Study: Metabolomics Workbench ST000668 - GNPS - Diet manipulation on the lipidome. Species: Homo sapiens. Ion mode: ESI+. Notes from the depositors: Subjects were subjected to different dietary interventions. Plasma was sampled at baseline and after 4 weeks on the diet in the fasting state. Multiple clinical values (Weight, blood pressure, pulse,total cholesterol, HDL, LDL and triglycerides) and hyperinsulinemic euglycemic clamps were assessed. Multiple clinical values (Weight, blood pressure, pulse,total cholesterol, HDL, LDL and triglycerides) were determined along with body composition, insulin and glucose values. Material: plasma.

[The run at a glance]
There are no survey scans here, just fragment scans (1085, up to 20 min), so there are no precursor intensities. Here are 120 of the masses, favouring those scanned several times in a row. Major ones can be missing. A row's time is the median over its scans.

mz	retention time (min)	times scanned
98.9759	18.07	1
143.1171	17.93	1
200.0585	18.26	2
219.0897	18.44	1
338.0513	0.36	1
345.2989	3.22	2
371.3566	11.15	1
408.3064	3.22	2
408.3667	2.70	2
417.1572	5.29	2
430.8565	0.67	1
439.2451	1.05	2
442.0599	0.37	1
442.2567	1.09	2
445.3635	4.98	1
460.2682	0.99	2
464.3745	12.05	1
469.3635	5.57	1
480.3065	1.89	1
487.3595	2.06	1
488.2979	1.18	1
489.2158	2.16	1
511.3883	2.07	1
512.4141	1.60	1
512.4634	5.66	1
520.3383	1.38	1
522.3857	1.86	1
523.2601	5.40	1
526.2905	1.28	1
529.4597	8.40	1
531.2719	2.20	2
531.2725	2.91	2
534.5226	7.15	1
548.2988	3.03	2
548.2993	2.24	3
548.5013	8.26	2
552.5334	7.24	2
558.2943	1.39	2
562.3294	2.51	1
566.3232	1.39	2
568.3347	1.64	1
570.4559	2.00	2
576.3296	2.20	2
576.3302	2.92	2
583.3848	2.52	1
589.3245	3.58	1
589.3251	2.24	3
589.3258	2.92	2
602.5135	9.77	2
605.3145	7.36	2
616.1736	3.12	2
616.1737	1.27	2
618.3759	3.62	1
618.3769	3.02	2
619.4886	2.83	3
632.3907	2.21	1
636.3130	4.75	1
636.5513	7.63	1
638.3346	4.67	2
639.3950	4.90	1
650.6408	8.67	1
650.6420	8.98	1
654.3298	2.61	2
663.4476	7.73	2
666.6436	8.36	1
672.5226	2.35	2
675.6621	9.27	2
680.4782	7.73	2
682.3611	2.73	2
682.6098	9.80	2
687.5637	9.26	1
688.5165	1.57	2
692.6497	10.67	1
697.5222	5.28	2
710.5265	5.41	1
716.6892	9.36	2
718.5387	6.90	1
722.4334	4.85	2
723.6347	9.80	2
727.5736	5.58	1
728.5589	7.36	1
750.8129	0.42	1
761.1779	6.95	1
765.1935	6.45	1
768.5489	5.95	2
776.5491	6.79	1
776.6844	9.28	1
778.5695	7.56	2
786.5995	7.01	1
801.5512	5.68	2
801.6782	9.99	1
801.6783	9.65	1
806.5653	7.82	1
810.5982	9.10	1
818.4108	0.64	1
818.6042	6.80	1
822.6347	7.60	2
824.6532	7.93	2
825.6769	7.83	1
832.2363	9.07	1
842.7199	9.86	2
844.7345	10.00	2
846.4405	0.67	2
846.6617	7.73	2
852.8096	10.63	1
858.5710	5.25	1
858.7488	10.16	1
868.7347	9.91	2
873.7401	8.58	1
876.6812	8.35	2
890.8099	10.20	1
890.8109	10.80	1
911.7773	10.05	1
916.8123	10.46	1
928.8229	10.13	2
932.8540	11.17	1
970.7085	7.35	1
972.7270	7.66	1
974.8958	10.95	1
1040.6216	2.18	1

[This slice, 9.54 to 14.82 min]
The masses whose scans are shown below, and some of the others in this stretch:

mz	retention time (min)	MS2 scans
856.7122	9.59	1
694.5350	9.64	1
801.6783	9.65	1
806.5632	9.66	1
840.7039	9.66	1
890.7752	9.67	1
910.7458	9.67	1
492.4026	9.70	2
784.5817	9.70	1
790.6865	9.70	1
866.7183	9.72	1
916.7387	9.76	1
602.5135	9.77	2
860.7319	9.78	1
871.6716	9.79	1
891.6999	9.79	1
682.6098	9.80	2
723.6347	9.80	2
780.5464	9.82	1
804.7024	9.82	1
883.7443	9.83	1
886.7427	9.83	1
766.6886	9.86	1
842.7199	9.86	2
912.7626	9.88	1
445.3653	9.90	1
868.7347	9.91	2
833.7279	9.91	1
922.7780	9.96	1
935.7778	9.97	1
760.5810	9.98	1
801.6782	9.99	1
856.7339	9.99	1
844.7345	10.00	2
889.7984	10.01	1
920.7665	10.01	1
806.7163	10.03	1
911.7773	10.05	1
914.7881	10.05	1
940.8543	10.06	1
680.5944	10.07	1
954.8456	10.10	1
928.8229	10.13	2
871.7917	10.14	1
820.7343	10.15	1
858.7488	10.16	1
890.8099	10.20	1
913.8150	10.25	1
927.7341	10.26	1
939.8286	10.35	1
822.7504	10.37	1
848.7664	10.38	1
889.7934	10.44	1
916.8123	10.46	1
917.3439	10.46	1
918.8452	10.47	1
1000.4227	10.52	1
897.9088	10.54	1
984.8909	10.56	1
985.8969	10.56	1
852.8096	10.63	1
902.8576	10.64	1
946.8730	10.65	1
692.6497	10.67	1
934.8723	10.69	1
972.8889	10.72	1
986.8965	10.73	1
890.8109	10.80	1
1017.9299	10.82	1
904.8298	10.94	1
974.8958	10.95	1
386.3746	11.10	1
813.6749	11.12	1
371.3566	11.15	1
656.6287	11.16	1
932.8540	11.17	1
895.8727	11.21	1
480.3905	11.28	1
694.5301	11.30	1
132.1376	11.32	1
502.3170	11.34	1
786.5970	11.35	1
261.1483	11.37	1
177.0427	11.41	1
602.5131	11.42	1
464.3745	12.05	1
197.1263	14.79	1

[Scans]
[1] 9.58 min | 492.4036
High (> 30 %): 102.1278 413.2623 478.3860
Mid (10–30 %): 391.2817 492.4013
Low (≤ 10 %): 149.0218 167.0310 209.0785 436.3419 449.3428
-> Tentative composition C30H54NO4+. This scan alone may not settle the call.
Annotated peaks: m/z 492.4013 C30H54NO4+ (precursor); m/z 478.3860 C29H52NO4+; m/z 436.3419 C26H46NO4+; m/z 391.2817 C24H39O4+; m/z 149.0218 C8H5O3+; m/z 102.1278 C6H16N+

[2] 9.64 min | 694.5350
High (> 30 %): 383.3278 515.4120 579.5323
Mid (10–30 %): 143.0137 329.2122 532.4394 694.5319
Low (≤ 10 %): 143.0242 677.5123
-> Ion formula C37H77NO8P+; adduct and structure open.

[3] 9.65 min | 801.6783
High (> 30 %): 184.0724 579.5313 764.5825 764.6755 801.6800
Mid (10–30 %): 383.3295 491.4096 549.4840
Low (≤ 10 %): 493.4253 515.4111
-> Lipid: SM 41:1;O2 (C46H93N2O6P, [M+H]+).
Annotated peaks: m/z 801.6800 C46H94N2O6P+ (precursor); m/z 383.3295 C27H43O+; m/z 184.0724 C5H15NO4P+

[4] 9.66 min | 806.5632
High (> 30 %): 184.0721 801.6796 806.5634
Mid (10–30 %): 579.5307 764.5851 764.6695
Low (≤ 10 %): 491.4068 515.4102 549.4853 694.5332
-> Tentative composition C46H81NO8P+. This scan alone may not settle the call. Some main peaks are unassigned, so the spectrum may be mixed.

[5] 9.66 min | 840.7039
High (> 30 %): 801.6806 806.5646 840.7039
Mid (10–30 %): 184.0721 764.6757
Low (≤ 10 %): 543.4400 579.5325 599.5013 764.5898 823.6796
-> Tentative composition C53H94NO6+.
Annotated peaks: m/z 840.7039 C53H94NO6+ (precursor); m/z 823.6796 C53H91O6+; m/z 801.6806 C50H91NO6+•; m/z 764.6757 C47H90NO6+; m/z 599.5013 C39H67O4+; m/z 579.5325 C37H71O4+; m/z 543.4400 C35H59O4+

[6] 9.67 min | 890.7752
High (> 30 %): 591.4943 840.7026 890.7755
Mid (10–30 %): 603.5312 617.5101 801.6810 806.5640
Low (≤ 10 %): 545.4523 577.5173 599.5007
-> Ion formula C55H104NO7+; adduct and structure open.

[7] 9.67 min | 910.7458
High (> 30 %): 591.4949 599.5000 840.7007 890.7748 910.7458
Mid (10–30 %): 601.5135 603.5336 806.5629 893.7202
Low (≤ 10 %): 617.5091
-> Tentative composition C57H100NO7+.
Annotated peaks: m/z 910.7458 C57H100NO7+ (precursor); m/z 893.7202 C57H97O7+; m/z 840.7007 C53H94NO6+; m/z 617.5091 C39H69O5+; m/z 603.5336 C39H71O4+; m/z 601.5135 C39H69O4+; m/z 599.5000 C39H67O4+; m/z 591.4949 C37H67O5+

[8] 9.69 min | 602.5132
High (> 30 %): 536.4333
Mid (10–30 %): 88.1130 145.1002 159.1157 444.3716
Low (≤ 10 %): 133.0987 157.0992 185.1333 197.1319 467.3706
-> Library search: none. No confident formula. By mass alone: 159.1157 C12H15+, 145.1002 C11H13+.

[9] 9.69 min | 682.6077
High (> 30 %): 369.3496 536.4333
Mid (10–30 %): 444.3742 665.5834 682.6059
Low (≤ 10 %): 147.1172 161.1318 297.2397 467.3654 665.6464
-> Likely the lipid CE 18:2;O (C45H76O3, [M+NH4]+). This scan alone may not settle the call.
Annotated peaks: m/z 682.6059 C45H80NO3+ (precursor); m/z 665.5834 C45H77O3+; m/z 369.3496 C27H45+; m/z 297.2397 C18H33O3+; m/z 161.1318 C12H17+; m/z 147.1172 C11H15+

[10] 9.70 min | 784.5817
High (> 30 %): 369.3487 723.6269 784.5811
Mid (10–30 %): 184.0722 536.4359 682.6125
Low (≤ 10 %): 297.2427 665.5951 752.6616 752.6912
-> Tentative composition C44H83NO8P+.

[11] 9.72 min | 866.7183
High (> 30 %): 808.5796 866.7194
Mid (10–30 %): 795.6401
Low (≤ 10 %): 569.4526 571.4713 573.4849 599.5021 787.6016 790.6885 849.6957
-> Tentative composition C55H96NO6+.

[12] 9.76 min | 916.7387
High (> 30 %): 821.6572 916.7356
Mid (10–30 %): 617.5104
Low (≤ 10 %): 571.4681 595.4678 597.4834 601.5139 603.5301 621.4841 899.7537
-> Tentative composition C59H98NO6+.
Annotated peaks: m/z 916.7356 C59H98NO6+ (precursor); m/z 821.6572 C53H89O6+; m/z 617.5104 C39H69O5+; m/z 603.5301 C39H71O4+; m/z 597.4834 C39H65O4+; m/z 595.4678 C39H63O4+; m/z 571.4681 C37H63O4+

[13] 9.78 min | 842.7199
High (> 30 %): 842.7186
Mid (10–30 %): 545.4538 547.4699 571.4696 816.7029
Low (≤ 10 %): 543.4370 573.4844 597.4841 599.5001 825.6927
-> Ion formula C53H96NO6+; adduct and structure open. Class: Glycerolipids.
Annotated peaks: m/z 842.7186 C53H96NO6+ (precursor); m/z 825.6927 C53H93O6+; m/z 816.7029 C51H94NO6+; m/z 599.5001 C39H67O4+; m/z 597.4841 C39H65O4+; m/z 573.4844 C37H65O4+; m/z 571.4696 C37H63O4+; m/z 547.4699 C35H63O4+; m/z 545.4538 C35H61O4+; m/z 543.4370 C35H59O4+

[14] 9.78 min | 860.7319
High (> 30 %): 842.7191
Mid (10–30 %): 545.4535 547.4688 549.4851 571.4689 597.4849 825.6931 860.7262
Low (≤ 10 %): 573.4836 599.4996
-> Tentative composition C53H98NO7+. This ion alone may not settle the call.
Annotated peaks: m/z 860.7262 C53H98NO7+ (precursor); m/z 842.7191 C53H96NO6+; m/z 825.6931 C53H93O6+; m/z 599.4996 C39H67O4+; m/z 573.4836 C37H65O4+; m/z 571.4689 C37H63O4+; m/z 549.4851 C35H65O4+; m/z 547.4688 C35H63O4+; m/z 545.4535 C35H61O4+

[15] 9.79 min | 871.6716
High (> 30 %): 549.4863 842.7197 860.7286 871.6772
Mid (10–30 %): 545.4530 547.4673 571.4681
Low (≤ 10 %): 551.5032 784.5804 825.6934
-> Tentative composition C55H92NaO6+. This ion alone may not settle the call.

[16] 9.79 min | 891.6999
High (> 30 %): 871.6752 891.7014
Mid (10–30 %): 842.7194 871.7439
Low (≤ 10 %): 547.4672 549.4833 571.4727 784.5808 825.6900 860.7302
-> Ion formula C55H96NaO7+; adduct and structure open. This ion alone may not settle the call.

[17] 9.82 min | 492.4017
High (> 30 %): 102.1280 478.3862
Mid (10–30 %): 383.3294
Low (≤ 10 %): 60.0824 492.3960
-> Tentative composition C30H54NO4+.
Annotated peaks: m/z 478.3862 C29H52NO4+; m/z 383.3294 C27H43O+; m/z 102.1280 C6H16N+

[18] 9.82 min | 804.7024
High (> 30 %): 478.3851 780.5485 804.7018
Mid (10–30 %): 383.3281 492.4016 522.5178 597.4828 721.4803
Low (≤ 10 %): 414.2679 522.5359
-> Tentative composition C50H94NO6+.

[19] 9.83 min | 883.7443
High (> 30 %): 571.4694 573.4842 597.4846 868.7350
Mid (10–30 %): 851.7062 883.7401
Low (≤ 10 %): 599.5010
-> Tentative composition C55H99N2O6+. This ion alone may not settle the call.

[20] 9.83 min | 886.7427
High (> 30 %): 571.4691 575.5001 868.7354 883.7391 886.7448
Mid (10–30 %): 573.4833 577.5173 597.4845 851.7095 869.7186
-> Ion formula C55H100NO7+; adduct and structure open. Class: Glycerolipids.
Annotated peaks: m/z 886.7448 C55H100NO7+ (precursor); m/z 869.7186 C55H97O7+; m/z 868.7354 C55H98NO6+; m/z 851.7095 C55H95O6+; m/z 597.4845 C39H65O4+; m/z 577.5173 C37H69O4+; m/z 575.5001 C37H67O4+; m/z 573.4833 C37H65O4+; m/z 571.4691 C37H63O4+

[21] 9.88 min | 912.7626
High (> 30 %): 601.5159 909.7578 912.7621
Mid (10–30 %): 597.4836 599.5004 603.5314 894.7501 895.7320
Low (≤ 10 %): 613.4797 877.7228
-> Ion formula C57H102NO7+; adduct and structure open. Class: Glycerolipids.
Annotated peaks: m/z 912.7621 C57H102NO7+ (precursor); m/z 895.7320 C57H99O7+; m/z 894.7501 C57H100NO6+; m/z 877.7228 C57H97O6+; m/z 613.4797 C39H65O5+; m/z 603.5314 C39H71O4+; m/z 601.5159 C39H69O4+; m/z 599.5004 C39H67O4+; m/z 597.4836 C39H65O4+

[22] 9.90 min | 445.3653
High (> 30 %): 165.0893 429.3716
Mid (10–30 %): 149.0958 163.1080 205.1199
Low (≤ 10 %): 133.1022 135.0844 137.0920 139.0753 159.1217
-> Tentative composition C29H49O3+. This spectrum alone may not be enough to confirm it.

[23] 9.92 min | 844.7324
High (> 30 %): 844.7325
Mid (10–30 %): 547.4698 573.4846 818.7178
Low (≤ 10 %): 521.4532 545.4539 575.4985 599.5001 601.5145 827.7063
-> Ion formula C53H98NO6+; adduct and structure open. Class: Glycerolipids.
Annotated peaks: m/z 844.7325 C53H98NO6+ (precursor); m/z 827.7063 C53H95O6+; m/z 818.7178 C51H96NO6+; m/z 601.5145 C39H69O4+; m/z 599.5001 C39H67O4+; m/z 575.4985 C37H67O4+; m/z 573.4846 C37H65O4+; m/z 547.4698 C35H63O4+; m/z 545.4539 C35H61O4+; m/z 521.4532 C33H61O4+

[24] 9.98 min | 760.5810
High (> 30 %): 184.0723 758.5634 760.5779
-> Ion formula C42H83NO8P+; adduct and structure open.

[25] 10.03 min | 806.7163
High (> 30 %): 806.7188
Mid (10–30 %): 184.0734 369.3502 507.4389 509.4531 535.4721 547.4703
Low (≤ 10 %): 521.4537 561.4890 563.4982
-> Precursor ion composition C50H96NO6+; no structure assigned.
Annotated peaks: m/z 806.7188 C50H96NO6+ (precursor); m/z 563.4982 C36H67O4+; m/z 561.4890 C36H65O4+; m/z 547.4703 C35H63O4+; m/z 535.4721 C34H63O4+; m/z 521.4537 C33H61O4+; m/z 509.4531 C32H61O4+; m/z 507.4389 C32H59O4+; m/z 369.3502 C27H45+

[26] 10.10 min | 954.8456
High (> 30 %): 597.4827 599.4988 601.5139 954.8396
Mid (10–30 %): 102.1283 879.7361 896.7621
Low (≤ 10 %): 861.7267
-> Tentative composition C61H112NO6+.
Annotated peaks: m/z 954.8396 C61H112NO6+ (precursor); m/z 896.7621 C57H102NO6+; m/z 601.5139 C39H69O4+; m/z 599.4988 C39H67O4+; m/z 597.4827 C39H65O4+

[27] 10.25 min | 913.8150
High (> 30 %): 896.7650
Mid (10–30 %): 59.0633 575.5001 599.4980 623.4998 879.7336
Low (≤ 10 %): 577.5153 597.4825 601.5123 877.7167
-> Tentative composition C59H109O6+. This ion alone may not settle the call.

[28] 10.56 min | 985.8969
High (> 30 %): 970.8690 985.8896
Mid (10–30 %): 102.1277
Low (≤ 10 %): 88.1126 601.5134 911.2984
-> Tentative composition C63H118NO6+. What was isolated is the M+1 isotope of that ion.

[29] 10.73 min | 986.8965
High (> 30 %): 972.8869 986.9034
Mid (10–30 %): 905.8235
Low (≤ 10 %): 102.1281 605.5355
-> Tentative composition C63H118NO6+. What was isolated is the M+2 isotope of that ion.

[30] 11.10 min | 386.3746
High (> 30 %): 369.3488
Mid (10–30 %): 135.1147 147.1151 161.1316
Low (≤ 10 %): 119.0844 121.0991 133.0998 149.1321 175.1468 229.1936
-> Ion formula C27H48N+; adduct and structure open. Class: Steroids and steroid derivatives.
Annotated peaks: m/z 369.3488 C27H45+; m/z 229.1936 C17H25+; m/z 175.1468 C13H19+; m/z 161.1316 C12H17+; m/z 149.1321 C11H17+; m/z 133.0998 C10H13+; m/z 119.0844 C9H11+

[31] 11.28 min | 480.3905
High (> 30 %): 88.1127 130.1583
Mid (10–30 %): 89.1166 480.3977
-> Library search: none. Candidate ion formulas, none certain: C25H54NO7+, score 0.09. By mass alone: 130.1583 C8H20N+, 88.1127 C5H14N+.

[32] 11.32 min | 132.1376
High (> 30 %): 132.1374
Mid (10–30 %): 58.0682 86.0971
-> Ion formula C7H18NO+; adduct and structure open.
Annotated peaks: m/z 132.1374 C7H18NO+ (precursor); m/z 86.0971 C5H12N+

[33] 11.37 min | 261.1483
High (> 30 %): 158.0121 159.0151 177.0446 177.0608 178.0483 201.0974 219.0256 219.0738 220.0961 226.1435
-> Tentative composition C16H21O3+. This ion alone may not settle the call. Some main peaks are unassigned, so the spectrum may be mixed.

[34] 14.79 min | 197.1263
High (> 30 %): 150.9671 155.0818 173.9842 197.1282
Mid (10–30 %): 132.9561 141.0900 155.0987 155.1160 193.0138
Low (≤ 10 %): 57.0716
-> C10H17N2O2+; most likely C10H16N2O2 as [M+H]+. No structure assigned.

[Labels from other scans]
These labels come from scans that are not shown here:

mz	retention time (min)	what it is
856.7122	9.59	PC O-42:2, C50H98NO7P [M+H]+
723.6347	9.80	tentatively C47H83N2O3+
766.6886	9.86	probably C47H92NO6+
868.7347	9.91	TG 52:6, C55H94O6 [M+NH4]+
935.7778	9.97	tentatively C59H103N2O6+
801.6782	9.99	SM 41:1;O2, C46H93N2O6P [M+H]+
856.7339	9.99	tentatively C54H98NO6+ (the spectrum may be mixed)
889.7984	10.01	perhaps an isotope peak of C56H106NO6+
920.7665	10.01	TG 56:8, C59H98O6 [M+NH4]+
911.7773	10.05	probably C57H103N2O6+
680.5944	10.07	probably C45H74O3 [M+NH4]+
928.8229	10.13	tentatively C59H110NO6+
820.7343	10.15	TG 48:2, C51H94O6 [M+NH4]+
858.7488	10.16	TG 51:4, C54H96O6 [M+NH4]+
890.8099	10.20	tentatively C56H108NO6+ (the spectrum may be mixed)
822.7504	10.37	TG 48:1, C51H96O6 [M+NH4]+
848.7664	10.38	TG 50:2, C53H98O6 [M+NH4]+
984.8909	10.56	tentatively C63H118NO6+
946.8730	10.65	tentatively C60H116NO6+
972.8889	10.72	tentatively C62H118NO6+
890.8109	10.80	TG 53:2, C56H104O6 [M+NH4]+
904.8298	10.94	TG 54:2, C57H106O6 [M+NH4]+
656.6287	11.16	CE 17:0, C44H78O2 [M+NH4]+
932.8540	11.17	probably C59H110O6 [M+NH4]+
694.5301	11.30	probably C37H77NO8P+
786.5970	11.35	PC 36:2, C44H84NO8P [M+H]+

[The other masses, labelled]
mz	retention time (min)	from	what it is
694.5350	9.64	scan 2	probably C37H77NO8P+
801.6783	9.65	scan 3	SM 41:1;O2, C46H93N2O6P [M+H]+
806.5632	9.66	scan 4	tentatively C46H81NO8P+ (the spectrum may be mixed)
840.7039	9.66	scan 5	tentatively C53H94NO6+
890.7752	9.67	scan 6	probably C55H104NO7+
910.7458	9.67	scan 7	tentatively C57H100NO7+
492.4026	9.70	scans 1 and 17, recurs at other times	tentatively C30H54NO4+ (perhaps background, or a peak's tail)
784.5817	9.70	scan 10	tentatively C44H83NO8P+
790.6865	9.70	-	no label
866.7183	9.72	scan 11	tentatively C55H96NO6+
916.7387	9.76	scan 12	tentatively C59H98NO6+
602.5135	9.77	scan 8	no label
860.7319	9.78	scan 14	tentatively C53H98NO7+
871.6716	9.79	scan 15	tentatively C55H92NaO6+
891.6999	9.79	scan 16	probably C55H96NaO7+
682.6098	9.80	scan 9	likely CE 18:2;O, C45H76O3 [M+NH4]+
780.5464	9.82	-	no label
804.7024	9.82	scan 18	tentatively C50H94NO6+
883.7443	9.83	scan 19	tentatively C55H99N2O6+
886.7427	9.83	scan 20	C55H100NO7+
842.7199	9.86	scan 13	C53H96NO6+
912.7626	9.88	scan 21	C57H102NO7+
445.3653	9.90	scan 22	tentatively C29H49O3+
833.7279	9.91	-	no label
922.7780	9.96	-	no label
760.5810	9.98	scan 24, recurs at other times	probably C42H83NO8P+ (perhaps background, or a peak's tail)
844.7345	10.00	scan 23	C53H98NO6+
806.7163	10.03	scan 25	C50H96NO6+
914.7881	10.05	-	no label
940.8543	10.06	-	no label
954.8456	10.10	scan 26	tentatively C61H112NO6+
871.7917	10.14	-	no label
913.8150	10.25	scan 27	tentatively C59H109O6+
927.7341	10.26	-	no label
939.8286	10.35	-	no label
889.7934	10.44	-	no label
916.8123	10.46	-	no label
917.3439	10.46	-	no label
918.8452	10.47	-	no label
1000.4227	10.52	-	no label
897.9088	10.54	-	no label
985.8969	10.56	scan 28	perhaps an isotope peak of C63H118NO6+
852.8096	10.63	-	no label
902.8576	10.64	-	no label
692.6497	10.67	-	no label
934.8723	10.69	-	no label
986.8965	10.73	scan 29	perhaps an isotope peak of C63H118NO6+
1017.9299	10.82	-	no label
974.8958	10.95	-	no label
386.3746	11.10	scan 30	C27H48N+
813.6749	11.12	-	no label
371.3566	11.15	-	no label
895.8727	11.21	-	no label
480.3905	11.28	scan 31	no label
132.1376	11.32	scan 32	C7H18NO+
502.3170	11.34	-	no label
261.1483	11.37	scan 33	tentatively C16H21O3+ (the spectrum may be mixed)
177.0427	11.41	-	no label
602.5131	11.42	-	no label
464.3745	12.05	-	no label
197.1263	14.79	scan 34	probably C10H16N2O2 [M+H]+